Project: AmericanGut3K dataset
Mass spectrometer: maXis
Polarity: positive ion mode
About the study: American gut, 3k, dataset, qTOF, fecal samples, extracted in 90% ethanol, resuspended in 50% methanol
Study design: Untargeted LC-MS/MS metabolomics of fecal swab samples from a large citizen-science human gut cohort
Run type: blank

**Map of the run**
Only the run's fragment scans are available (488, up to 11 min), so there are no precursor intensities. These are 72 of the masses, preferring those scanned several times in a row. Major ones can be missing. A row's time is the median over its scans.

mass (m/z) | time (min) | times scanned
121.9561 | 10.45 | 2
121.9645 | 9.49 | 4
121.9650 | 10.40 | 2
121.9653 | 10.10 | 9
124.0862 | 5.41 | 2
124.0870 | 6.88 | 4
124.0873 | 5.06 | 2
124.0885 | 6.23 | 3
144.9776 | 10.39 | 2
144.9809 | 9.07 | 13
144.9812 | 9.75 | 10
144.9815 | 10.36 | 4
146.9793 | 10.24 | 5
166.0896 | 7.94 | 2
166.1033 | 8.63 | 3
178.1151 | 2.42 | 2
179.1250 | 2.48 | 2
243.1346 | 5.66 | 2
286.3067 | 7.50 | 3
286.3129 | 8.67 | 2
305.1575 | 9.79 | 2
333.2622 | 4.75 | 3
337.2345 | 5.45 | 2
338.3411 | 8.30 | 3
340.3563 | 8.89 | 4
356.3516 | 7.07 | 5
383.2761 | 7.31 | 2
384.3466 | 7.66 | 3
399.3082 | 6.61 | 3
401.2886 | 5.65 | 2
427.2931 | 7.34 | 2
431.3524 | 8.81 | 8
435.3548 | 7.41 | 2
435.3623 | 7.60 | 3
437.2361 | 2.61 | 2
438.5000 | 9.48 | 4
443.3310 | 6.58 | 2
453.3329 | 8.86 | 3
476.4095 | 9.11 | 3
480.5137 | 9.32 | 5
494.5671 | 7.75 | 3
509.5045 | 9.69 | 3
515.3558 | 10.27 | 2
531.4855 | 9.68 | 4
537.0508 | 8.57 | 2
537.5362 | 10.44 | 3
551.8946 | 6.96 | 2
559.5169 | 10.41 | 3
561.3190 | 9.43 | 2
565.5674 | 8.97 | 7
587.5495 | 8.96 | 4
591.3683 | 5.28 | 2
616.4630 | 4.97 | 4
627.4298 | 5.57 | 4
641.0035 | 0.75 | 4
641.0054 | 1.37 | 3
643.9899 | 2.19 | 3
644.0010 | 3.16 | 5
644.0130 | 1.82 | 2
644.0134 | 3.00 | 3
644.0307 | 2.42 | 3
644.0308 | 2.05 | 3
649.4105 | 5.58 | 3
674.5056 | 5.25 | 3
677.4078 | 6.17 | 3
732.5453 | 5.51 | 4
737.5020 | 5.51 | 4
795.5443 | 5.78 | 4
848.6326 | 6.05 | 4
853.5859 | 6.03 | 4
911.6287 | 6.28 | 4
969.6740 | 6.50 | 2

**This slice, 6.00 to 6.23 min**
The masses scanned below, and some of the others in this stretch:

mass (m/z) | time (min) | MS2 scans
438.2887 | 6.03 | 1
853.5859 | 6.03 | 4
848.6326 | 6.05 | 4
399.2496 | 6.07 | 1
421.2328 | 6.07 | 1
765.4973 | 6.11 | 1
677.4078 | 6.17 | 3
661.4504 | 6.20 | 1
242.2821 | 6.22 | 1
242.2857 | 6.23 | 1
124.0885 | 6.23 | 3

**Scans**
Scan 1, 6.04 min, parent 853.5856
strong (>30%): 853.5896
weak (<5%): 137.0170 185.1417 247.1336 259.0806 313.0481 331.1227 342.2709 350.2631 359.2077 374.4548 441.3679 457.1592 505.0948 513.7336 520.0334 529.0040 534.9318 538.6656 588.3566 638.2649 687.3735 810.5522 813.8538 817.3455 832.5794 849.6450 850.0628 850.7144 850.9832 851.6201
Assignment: Tentative composition C42H86NaO15+. This ion alone may not settle the call.

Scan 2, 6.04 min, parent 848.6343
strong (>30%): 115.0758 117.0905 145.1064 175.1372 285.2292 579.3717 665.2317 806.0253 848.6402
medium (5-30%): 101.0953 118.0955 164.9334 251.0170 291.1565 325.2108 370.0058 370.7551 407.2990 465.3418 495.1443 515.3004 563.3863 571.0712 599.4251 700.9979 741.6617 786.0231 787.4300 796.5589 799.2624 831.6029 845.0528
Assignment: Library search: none. No formula scored well. Losses from the precursor: NH3 to 831.6029. Small ions: 115.0758 C6H11O2+.

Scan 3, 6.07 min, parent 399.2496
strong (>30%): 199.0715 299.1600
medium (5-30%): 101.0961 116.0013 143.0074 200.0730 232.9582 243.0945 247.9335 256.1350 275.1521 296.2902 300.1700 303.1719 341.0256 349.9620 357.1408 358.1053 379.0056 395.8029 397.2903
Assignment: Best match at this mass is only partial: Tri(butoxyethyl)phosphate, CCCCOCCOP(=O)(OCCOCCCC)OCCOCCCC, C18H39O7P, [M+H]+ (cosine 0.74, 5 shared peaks). Candidate ion formulas, none certain: C18H40O7P+, score 0.13. Small ions: 101.0961 C6H13O+.

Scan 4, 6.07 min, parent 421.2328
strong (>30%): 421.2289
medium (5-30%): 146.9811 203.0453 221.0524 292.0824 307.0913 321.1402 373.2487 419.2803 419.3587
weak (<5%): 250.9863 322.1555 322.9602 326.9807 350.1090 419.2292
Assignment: [M+Na]+ of C18H39O7P; best candidate, uncertain: Tri(butoxyethyl)phosphate, CCCCOCCOP(=O)(OCCOCCCC)OCCOCCCC.

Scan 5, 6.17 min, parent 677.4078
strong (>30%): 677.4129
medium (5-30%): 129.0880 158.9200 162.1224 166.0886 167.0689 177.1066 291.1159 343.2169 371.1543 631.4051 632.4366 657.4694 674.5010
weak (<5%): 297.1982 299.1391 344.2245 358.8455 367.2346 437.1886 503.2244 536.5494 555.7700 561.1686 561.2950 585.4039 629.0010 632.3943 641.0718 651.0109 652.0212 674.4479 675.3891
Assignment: Tentative composition C34H61O13+. A better scan would help confirm this.

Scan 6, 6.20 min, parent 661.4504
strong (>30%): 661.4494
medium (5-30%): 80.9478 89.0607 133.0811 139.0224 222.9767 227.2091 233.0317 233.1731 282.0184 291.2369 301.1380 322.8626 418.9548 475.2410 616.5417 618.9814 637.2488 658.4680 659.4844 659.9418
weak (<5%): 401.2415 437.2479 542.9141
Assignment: Tentative composition C35H65O11+. A better scan would help confirm this.

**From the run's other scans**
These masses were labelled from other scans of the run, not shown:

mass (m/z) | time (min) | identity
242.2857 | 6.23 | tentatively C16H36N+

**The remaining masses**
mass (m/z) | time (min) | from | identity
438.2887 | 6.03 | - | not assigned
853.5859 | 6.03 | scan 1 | tentatively C42H86NaO15+
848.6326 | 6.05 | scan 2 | not assigned
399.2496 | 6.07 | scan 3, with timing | probably [M+H]+ of the molecule that gives 421.2328 (tentatively Tri(butoxyethyl)phosphate), usually a lab contaminant
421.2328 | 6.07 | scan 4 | tentatively Tri(butoxyethyl)phosphate, C18H39O7P [M+Na]+, usually a lab contaminant
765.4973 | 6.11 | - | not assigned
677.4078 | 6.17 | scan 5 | tentatively C34H61O13+
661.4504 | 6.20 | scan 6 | tentatively C35H65O11+
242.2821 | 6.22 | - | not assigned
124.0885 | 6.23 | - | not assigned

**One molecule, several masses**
- At 6.07 min, 2 masses probably come from one molecule, tentatively Tri(butoxyethyl)phosphate (C18H39O7P), usually a lab contaminant: 421.2328 [M+Na]+ and 399.2496 [M+H]+.